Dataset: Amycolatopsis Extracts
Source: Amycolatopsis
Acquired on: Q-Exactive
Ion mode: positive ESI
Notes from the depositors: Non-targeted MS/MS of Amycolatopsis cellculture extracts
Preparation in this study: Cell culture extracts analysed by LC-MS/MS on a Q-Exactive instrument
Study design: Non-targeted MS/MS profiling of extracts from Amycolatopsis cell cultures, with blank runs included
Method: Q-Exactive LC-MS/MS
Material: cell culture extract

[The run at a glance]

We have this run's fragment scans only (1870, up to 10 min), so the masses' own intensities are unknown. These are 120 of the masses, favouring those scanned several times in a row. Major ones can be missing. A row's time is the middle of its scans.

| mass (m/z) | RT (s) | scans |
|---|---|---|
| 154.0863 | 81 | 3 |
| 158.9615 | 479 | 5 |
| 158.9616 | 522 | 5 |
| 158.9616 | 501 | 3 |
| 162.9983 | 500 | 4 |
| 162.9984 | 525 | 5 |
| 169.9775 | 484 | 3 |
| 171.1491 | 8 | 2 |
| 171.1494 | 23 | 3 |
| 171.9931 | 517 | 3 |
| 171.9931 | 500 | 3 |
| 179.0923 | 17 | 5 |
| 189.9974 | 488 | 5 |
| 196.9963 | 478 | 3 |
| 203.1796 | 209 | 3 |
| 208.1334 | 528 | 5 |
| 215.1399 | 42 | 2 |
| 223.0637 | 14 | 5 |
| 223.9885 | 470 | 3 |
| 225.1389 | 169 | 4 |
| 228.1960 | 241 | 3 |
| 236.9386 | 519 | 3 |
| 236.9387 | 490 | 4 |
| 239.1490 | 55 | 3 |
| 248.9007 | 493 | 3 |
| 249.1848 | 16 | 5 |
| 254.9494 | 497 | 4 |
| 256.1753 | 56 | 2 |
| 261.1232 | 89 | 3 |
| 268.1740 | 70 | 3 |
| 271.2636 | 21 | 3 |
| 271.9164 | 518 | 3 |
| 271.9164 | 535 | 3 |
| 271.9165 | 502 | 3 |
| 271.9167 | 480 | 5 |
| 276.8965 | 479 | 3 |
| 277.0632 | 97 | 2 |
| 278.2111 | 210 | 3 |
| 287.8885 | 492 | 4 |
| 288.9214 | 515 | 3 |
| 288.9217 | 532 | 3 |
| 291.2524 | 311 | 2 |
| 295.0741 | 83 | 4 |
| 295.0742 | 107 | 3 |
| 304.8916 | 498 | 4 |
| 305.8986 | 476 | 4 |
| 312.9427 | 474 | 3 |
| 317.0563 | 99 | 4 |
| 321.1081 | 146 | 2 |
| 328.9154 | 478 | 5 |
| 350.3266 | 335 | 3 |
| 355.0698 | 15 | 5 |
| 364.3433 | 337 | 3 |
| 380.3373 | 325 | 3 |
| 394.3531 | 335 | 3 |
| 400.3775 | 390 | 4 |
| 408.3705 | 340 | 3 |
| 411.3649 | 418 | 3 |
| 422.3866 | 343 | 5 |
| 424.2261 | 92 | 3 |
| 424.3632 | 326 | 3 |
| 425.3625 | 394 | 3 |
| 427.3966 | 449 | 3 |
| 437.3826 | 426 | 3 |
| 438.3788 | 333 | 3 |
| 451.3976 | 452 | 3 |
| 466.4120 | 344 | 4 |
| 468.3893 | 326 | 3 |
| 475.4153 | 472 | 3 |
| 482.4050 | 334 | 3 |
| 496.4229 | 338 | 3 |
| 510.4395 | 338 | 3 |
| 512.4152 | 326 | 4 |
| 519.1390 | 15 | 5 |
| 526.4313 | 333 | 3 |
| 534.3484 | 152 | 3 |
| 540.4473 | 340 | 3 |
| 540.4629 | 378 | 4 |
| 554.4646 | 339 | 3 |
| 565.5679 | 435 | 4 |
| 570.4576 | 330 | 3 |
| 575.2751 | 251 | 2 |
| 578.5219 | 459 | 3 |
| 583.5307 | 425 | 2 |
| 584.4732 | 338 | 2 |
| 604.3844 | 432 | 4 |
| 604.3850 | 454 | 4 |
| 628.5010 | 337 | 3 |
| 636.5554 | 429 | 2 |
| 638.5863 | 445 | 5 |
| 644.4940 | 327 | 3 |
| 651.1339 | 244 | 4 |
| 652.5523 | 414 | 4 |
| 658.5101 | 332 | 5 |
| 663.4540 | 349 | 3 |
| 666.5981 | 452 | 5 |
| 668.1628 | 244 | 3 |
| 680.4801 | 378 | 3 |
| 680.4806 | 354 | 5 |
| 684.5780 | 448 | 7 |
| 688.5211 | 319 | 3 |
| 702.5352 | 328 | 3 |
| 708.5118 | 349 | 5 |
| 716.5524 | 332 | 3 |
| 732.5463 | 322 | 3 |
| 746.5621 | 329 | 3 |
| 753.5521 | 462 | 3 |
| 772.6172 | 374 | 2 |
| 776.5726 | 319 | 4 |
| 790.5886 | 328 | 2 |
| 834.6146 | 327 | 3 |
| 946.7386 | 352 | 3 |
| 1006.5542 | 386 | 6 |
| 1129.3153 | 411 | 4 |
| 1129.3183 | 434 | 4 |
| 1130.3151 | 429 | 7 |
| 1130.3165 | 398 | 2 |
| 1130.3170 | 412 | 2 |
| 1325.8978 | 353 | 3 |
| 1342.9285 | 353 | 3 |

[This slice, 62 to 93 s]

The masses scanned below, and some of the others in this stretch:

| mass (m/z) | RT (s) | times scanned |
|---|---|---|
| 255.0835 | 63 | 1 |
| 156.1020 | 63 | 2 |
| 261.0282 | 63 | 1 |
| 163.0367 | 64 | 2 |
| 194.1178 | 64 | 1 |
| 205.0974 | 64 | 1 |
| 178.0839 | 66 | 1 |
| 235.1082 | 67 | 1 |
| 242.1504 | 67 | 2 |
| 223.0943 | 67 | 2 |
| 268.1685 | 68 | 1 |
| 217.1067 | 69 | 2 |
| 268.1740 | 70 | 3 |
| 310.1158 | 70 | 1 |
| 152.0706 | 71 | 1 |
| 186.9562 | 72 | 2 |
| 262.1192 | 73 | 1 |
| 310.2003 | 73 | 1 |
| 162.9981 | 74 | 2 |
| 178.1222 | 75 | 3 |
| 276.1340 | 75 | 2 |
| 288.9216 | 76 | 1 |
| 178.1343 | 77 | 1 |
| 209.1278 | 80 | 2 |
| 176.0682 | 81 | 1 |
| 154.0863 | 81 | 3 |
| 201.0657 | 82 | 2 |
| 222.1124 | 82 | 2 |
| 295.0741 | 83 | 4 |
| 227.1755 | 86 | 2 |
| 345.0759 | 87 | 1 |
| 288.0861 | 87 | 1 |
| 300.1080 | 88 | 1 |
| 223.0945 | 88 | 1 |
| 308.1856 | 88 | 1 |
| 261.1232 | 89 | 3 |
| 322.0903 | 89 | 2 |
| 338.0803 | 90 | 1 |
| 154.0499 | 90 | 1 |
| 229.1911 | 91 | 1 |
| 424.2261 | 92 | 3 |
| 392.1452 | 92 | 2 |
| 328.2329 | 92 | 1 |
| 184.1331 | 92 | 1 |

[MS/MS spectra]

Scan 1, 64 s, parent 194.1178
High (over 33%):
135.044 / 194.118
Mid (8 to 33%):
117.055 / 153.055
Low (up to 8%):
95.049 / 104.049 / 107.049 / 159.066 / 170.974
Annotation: The ion is C11H16NO2+. (p = 0.99).
Fragment ions:
- m/z 107.049 C7H7O+ (C4H9NO lost)
- m/z 135.044 C8H7O2+ (C3H9N lost)
- m/z 194.118 C11H16NO2+ (precursor)

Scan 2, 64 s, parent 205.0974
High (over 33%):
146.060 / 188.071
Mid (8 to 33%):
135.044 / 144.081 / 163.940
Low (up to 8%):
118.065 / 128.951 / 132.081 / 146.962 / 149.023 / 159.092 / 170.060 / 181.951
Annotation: [M+H]+ of Tryptophan (C11H12N2O2); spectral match. NC(Cc1c[nH]c2ccccc12)C(=O)O The spectrum does not separate it from O=C(O)CNCc1c[nH]c2ccccc12.
Fragment ions:
- m/z 118.065 C8H8N+ (C3H5NO2 lost)
- m/z 132.081 C9H10N+ (C2H3NO2 lost)
- m/z 144.081 C10H10N+ (CH3NO2 lost)
- m/z 146.060 C9H8NO+ (C2H5NO lost)
- m/z 159.092 C10H11N2+ (CH2O2 lost)
- m/z 170.060 C11H8NO+ (H2O + NH3 lost)
- m/z 188.071 C11H10NO2+ (NH3 lost)

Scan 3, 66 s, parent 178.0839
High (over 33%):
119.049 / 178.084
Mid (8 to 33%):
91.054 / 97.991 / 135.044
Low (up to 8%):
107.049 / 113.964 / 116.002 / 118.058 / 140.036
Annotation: Likely formula C8H13NO2 ([M+Na]+, ion C8H13NNaO2+). (p = 0.74).
Ranked candidates for C8H13NO2 [M+Na]+:
- Arecoline, COC(=O)C1=CCCN(C)C1 16%
- 2-amino-3-(2-methylidenecyclopropyl)butanoic acid, C=C1CC1C(C)C(N)C(=O)O 3%
- not listed 81%
Fragment ions:
- m/z 91.054 C7H7+
- m/z 119.049 C8H7O+
- m/z 178.084 C8H13NNaO2+ (precursor)

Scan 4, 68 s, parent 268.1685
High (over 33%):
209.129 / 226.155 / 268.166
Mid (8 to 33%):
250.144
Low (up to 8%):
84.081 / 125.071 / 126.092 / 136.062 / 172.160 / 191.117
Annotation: Tentative composition C13H22N3O3+. (p = 0.57).
Fragment ions:
- m/z 209.129 C11H17N2O2+ (C2H5NO lost)
- m/z 226.155 C11H20N3O2+ (C2H2O lost)
- m/z 268.166 C13H22N3O3+ (precursor)

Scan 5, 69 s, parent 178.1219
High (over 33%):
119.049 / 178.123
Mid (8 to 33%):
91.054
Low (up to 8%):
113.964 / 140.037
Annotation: Tentative composition C11H16NO+. (p = 0.89).
Fragment ions:
- m/z 91.054 C7H7+ (C4H9NO lost)
- m/z 119.049 C8H7O+ (C3H9N lost)
- m/z 178.123 C11H16NO+ (precursor)

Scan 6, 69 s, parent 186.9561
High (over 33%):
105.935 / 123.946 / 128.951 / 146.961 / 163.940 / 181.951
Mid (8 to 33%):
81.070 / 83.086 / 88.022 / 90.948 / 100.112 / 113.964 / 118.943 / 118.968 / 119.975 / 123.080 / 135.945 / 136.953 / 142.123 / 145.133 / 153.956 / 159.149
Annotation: Reads as inorganic or metal-containing ion. (p = 0.80)

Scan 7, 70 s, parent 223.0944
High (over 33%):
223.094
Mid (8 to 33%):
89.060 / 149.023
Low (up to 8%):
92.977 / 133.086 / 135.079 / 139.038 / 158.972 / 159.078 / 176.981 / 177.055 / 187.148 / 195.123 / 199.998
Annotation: Tentative composition C10H16NaO4+. This spectrum alone may not be enough to confirm it.

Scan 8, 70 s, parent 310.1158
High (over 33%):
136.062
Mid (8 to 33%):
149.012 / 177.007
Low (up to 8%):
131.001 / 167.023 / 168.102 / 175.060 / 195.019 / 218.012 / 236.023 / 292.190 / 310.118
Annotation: Likely formula C12H15N5O5 ([M+H]+, ion C12H16N5O5+). (p = 0.94).
Fragment ions:
- m/z 136.062 C5H6N5+
- m/z 168.102 C9H14NO2+
- m/z 175.060 C7H11O5+
- m/z 310.118 C12H16N5O5+ (precursor)

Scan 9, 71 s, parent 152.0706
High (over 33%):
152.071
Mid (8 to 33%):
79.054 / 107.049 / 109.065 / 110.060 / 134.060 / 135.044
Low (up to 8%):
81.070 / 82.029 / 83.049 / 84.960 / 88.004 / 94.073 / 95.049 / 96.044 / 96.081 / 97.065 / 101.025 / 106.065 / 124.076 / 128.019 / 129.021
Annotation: The ion is C8H10NO2+. (p = 1.00).
Fragment ions:
- m/z 79.054 C6H7+ (C2H3NO2 lost)
- m/z 81.070 C6H9+ (C2HNO2 lost)
- m/z 83.049 C5H7O+ (C3H3NO lost)
- m/z 95.049 C6H7O+ (C2H3NO lost)
- m/z 96.044 C5H6NO+ (C3H4O lost)
- m/z 96.081 C6H10N+ (C2O2 lost)
- m/z 106.065 C7H8N+ (CH2O2 lost)
- m/z 107.049 C7H7O+ (CH3NO lost)
- m/z 109.065 C7H9O+ (HNCO lost)
- m/z 110.060 C6H8NO+ (C2H2O lost)
- m/z 124.076 C7H10NO+ (CO lost)
- m/z 134.060 C8H8NO+ (H2O lost)
- m/z 135.044 C8H7O2+ (NH3 lost)
- m/z 152.071 C8H10NO2+ (precursor)

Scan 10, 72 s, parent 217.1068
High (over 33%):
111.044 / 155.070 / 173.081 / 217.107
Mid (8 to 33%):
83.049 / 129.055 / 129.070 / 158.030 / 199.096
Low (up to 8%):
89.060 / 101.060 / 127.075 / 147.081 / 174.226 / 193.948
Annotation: Tentatively Lactone G (AA-DEG), O=C1CCCCC(=O)OCCOCCO1 or a related isomer (C10H16O5, [M+H]+). (p = 0.61).
Ranked candidates for C10H16O5 [M+H]+:
- Lactone G (AA-DEG), O=C1CCCCC(=O)OCCOCCO1 38%
- not listed 62%
Fragment ions:
- m/z 83.049 C5H7O+
- m/z 89.060 C4H9O2+
- m/z 101.060 C5H9O2+
- m/z 111.044 C6H7O2+
- m/z 129.055 C6H9O3+ (C4H8O2 lost)
- m/z 155.070 C8H11O3+ (C2H6O2 lost)
- m/z 173.081 C8H13O4+ (C2H4O lost)
- m/z 199.096 C10H15O4+ (H2O lost)
- m/z 217.107 C10H17O5+ (precursor)

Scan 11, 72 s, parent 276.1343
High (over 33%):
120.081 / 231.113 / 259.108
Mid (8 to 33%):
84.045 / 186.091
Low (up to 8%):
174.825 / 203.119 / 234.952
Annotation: The ion is C14H18N3O3+. (p = 1.00). Class: Carboxylic acids and derivatives.
Fragment ions:
- m/z 84.045 C4H6NO+
- m/z 120.081 C8H10N+
- m/z 186.091 C12H12NO+ (C2H6N2O2 lost)
- m/z 231.113 C13H15N2O2+ (CH3NO lost)
- m/z 259.108 C14H15N2O3+ (NH3 lost)

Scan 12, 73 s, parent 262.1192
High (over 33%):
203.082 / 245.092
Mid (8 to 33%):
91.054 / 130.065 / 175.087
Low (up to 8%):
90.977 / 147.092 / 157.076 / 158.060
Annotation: The ion is C13H16N3O3+. (p = 1.00).
Fragment ions:
- m/z 91.054 C7H7+
- m/z 130.065 C9H8N+
- m/z 157.076 C10H9N2+
- m/z 175.087 C10H11N2O+ (C3H5NO2 lost)
- m/z 203.082 C11H11N2O2+ (C2H5NO lost)
- m/z 245.092 C13H13N2O3+ (NH3 lost)

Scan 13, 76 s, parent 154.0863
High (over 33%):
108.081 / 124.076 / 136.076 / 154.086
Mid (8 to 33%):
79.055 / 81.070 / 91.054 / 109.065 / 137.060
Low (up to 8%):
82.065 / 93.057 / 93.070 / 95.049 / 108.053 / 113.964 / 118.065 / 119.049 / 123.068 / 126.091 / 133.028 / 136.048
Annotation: The ion is C8H12NO2+. (p = 0.98).
Fragment ions:
- m/z 79.055 C6H7+ (C2H5NO2 lost)
- m/z 81.070 C6H9+ (C2H3NO2 lost)
- m/z 82.065 C5H8N+ (C3H4O2 lost)
- m/z 91.054 C7H7+ (CH5NO2 lost)
- m/z 108.081 C7H10N+ (CH2O2 lost)
- m/z 109.065 C7H9O+ (CH3NO lost)
- m/z 124.076 C7H10NO+ (CH2O lost)
- m/z 126.091 C7H12NO+ (CO lost)
- m/z 136.076 C8H10NO+ (H2O lost)
- m/z 137.060 C8H9O2+ (NH3 lost)
- m/z 154.086 C8H12NO2+ (precursor)

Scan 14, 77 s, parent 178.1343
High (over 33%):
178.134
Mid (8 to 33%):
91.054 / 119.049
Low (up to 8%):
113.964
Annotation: Tentative composition C10H16N3+.

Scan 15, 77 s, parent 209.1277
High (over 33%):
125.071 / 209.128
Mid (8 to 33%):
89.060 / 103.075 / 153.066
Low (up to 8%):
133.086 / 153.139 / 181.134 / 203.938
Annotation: The ion is C11H17N2O2+. (p = 0.97).
Fragment ions:
- m/z 103.075 C5H11O2+
- m/z 125.071 C6H9N2O+ (C5H8O lost)
- m/z 153.066 C7H9N2O2+ (C4H8 lost)
- m/z 181.134 C10H17N2O+ (CO lost)
- m/z 209.128 C11H17N2O2+ (precursor)

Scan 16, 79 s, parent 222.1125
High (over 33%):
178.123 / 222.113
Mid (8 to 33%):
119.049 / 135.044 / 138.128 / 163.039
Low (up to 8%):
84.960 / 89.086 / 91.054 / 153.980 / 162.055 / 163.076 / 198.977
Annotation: The ion is C12H16NO3+. (p = 1.00).
Fragment ions:
- m/z 91.054 C7H7+
- m/z 119.049 C8H7O+
- m/z 135.044 C8H7O2+ (C4H9NO lost)
- m/z 138.128 C9H16N+ (C3O3 lost)
- m/z 162.055 C9H8NO2+ (C3H8O lost)
- m/z 163.039 C9H7O3+ (C3H9N lost)
- m/z 163.076 C10H11O2+ (C2H5NO lost)
- m/z 178.123 C11H16NO+ (CO2 lost)
- m/z 222.113 C12H16NO3+ (precursor)

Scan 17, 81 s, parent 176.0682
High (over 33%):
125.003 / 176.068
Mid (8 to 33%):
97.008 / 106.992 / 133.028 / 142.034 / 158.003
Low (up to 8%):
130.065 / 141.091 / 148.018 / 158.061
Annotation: The ion is C8H11NNaO2+. Another ion of the same compound would help confirm this. Much of the strong signal is not assigned to this ion.

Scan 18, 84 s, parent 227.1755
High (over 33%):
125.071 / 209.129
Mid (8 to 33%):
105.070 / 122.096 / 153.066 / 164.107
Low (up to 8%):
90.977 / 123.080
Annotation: Tentative composition C12H23N2O2+. (p = 0.52).
Fragment ions:
- m/z 105.070 C8H9+
- m/z 122.096 C8H12N+
- m/z 125.071 C6H9N2O+
- m/z 164.107 C10H14NO+

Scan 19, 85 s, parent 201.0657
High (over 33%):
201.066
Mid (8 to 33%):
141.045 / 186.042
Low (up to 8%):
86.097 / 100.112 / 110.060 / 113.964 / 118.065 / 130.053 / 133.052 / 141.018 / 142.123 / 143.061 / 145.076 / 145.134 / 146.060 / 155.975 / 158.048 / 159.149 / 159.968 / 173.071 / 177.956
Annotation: Likely formula C11H8N2O2 ([M+H]+, ion C11H9N2O2+). (p = 0.76).
Ranked candidates for C11H8N2O2 [M+H]+:
- 2-[(4-hydroxy-3-methoxyphenyl)methylidene]propanedinitrile, COc1cc(C=C(C#N)C#N)ccc1O 13%
- not listed 87%
Fragment ions:
- m/z 118.065 C8H8N+ (C3HNO2 lost)
- m/z 130.053 C8H6N2+•
- m/z 141.045 C9H5N2+ (C2H4O2 lost)
- m/z 143.061 C9H7N2+ (C2H2O2 lost)
- m/z 145.076 C9H9N2+ (C2O2 lost)
- m/z 146.060 C9H8NO+ (C2HNO lost)
- m/z 158.048 C9H6N2O+•
- m/z 173.071 C10H9N2O+ (CO lost)
- m/z 186.042 C10H6N2O2+•
- m/z 201.066 C11H9N2O2+ (precursor)

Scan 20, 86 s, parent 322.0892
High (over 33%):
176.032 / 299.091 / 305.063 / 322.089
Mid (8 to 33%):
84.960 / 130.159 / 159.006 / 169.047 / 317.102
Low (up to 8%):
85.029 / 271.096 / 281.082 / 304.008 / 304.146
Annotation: Likely formula C13H17NO7 ([M+Na]+, ion C13H17NNaO7+). (p = 0.92). Class: Organooxygen compounds. Another ion of the same compound would help confirm this.
Fragment ions:
- m/z 159.006 C7H4NaO3+
- m/z 169.047 C6H10NaO4+
- m/z 176.032 C7H7NNaO3+
- m/z 305.063 C13H14NaO7+ (NH3 lost)
- m/z 322.089 C13H17NNaO7+ (precursor)

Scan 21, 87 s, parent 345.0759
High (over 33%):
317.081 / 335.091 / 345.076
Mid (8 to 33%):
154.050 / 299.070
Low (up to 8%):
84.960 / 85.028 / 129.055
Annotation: Tentative composition C21H13O5+. (p = 0.72).
Fragment ions:
- m/z 299.070 C20H11O3+ (CH2O2 lost)
- m/z 317.081 C20H13O4+ (CO lost)
- m/z 345.076 C21H13O5+ (precursor)

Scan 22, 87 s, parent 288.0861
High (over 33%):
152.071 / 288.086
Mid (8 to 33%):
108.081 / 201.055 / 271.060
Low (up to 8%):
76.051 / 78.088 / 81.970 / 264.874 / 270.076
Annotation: Tentative composition C15H14NO5+. (p = 0.73).
Fragment ions:
- m/z 108.081 C7H10N+
- m/z 152.071 C8H10NO2+
- m/z 201.055 C12H9O3+ (C3H5NO2 lost)
- m/z 270.076 C15H12NO4+ (H2O lost)
- m/z 271.060 C15H11O5+ (NH3 lost)
- m/z 288.086 C15H14NO5+ (precursor)

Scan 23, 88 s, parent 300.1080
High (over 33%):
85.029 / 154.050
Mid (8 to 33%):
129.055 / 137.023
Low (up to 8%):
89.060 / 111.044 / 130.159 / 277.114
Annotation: Comes out with scan 20, and together they fit one molecule, C13H17NO7, as [M+Na]+ there and [M+H]+ here. So this ion is probably C13H18NO7+.
Fragment ions:
- m/z 85.029 C4H5O2+
- m/z 111.044 C6H7O2+
- m/z 129.055 C6H9O3+
- m/z 137.023 C7H5O3+
- m/z 154.050 C7H8NO3+

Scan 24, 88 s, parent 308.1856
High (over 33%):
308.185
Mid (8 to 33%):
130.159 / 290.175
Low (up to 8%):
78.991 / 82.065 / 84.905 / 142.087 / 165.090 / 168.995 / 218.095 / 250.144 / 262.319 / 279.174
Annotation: Tentative composition C17H26NO4+. (p = 0.81).
Fragment ions:
- m/z 82.065 C5H8N+
- m/z 130.159 C8H20N+
- m/z 142.087 C7H12NO2+
- m/z 165.090 C10H13O2+
- m/z 250.144 C14H20NO3+ (C3H6O lost)
- m/z 290.175 C17H24NO3+ (H2O lost)
- m/z 308.185 C17H26NO4+ (precursor)

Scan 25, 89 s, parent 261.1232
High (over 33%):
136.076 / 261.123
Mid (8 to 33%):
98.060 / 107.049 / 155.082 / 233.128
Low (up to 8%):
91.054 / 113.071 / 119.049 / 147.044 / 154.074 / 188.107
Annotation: cyclo(tyrosyl-prolyl), C14H16N2O3, [M+H]+, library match (level 2). SMILES c1cc(O)ccc1CC1N=C(O)C2CCCN2C1=O No standard was run, so an isomer is possible.
Fragment ions:
- m/z 98.060 C5H8NO+
- m/z 107.049 C7H7O+ hydroxybenzyl
- m/z 113.071 C5H9N2O+
- m/z 119.049 C8H7O+
- m/z 136.076 C8H10NO+ tyrosine immonium
- m/z 147.044 C9H7O2+
- m/z 155.082 C7H11N2O2+ (*C1N=C(O)C2CCCN2C1=O)
- m/z 188.107 C12H14NO+ (C2H3NO2 lost)
- m/z 233.128 C13H17N2O2+ (CO lost)
- m/z 261.123 C14H17N2O3+ (precursor)

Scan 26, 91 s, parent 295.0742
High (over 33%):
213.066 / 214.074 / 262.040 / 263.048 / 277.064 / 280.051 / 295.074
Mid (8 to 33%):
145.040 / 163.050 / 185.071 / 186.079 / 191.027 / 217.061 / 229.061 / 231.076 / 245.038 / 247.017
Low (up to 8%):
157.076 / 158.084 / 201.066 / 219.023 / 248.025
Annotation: Formula candidates: C13H15N2O4S+ 0.54. The first would be C13H14N2O4S as [M+H]+. If C13H15N2O4S+: assigned ions: 277.064 C13H13N2O3S+, 263.048 C12H11N2O3S+, 247.017 C11H7N2O3S+, 245.038 C12H9N2O2S+, 231.076 C12H11N2O3+, 229.061 C12H9N2O3+, 219.023 C10H7N2O2S+, 217.061 C11H9N2O3+, 213.066 C12H9N2O2+, 201.066 C11H9N2O2+, 191.027 C9H7N2OS+, 185.071 C11H9N2O+, 163.050 C8H7N2O2+, 157.076 C10H9N2+, 145.040 C8H5N2O+. Losses from the precursor: H2O to 277.064, CH4O to 263.048.

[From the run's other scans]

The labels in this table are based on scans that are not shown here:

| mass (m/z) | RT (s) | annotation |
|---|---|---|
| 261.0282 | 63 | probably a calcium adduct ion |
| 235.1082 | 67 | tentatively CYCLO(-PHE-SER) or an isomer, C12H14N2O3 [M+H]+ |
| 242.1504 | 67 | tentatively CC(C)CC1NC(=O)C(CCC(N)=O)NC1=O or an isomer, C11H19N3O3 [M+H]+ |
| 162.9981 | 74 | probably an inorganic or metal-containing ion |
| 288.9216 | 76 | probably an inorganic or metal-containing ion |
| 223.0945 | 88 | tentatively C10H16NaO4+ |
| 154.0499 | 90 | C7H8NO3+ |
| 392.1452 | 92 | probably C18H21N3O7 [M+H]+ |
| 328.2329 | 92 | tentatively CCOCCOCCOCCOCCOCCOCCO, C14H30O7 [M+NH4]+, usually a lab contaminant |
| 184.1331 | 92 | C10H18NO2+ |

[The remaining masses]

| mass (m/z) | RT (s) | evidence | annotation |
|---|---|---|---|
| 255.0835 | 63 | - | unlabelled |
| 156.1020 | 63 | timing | probably [M+H]+ of the molecule that gives 178.0839 (C8H13NO2) |
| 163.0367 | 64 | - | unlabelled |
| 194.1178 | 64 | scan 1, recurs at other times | C11H16NO2+ (perhaps background, or a peak's tail) |
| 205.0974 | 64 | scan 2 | putatively Tryptophan or an isomer, C11H12N2O2 [M+H]+ |
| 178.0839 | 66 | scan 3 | probably C8H13NO2 [M+Na]+ |
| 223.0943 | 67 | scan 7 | tentatively C10H16NaO4+ |
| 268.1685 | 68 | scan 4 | tentatively C13H22N3O3+ |
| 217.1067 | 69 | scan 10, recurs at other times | tentatively Lactone G (AA-DEG) or an isomer, C10H16O5 [M+H]+, usually a lab contaminant (perhaps background, or a peak's tail) |
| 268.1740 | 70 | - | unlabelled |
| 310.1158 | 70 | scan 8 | probably C12H15N5O5 [M+H]+ |
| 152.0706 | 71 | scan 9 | C8H10NO2+ |
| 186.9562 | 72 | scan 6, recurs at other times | probably an inorganic or metal-containing ion (perhaps background, or a peak's tail) |
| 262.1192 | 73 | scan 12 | C13H16N3O3+ |
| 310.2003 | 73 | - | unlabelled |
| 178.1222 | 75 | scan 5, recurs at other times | tentatively C11H16NO+ (perhaps background, or a peak's tail) |
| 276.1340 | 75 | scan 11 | C14H18N3O3+ |
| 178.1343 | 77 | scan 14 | tentatively C10H16N3+ |
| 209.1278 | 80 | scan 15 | C11H17N2O2+ |
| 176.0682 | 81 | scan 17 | probably C8H11NNaO2+ (the spectrum may be mixed) |
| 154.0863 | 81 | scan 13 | C8H12NO2+ |
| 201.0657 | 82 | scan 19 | probably C11H8N2O2 [M+H]+ |
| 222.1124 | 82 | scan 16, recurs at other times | C12H16NO3+ (perhaps background, or a peak's tail) |
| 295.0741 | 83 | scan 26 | unlabelled |
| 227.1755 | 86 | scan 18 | tentatively C12H23N2O2+ |
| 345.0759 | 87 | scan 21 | tentatively C21H13O5+ |
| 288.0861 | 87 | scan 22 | tentatively C15H14NO5+ |
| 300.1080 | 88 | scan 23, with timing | probably [M+H]+ of the molecule that gives 322.0903 (C13H17NO7) |
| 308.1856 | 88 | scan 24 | tentatively C17H26NO4+ |
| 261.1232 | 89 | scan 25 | putatively cyclo(tyrosyl-prolyl), C14H16N2O3 [M+H]+ |
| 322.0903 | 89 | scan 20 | probably C13H17NO7 [M+Na]+ |
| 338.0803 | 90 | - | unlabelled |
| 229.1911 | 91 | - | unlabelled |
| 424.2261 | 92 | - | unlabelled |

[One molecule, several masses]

- At 66 s, 2 masses probably come from one molecule, C8H13NO2: 178.0839 [M+Na]+ and 156.1020 [M+H]+.
- At 89 s, 2 masses probably come from one molecule, C13H17NO7: 322.0903 [M+Na]+ and 300.1080 [M+H]+.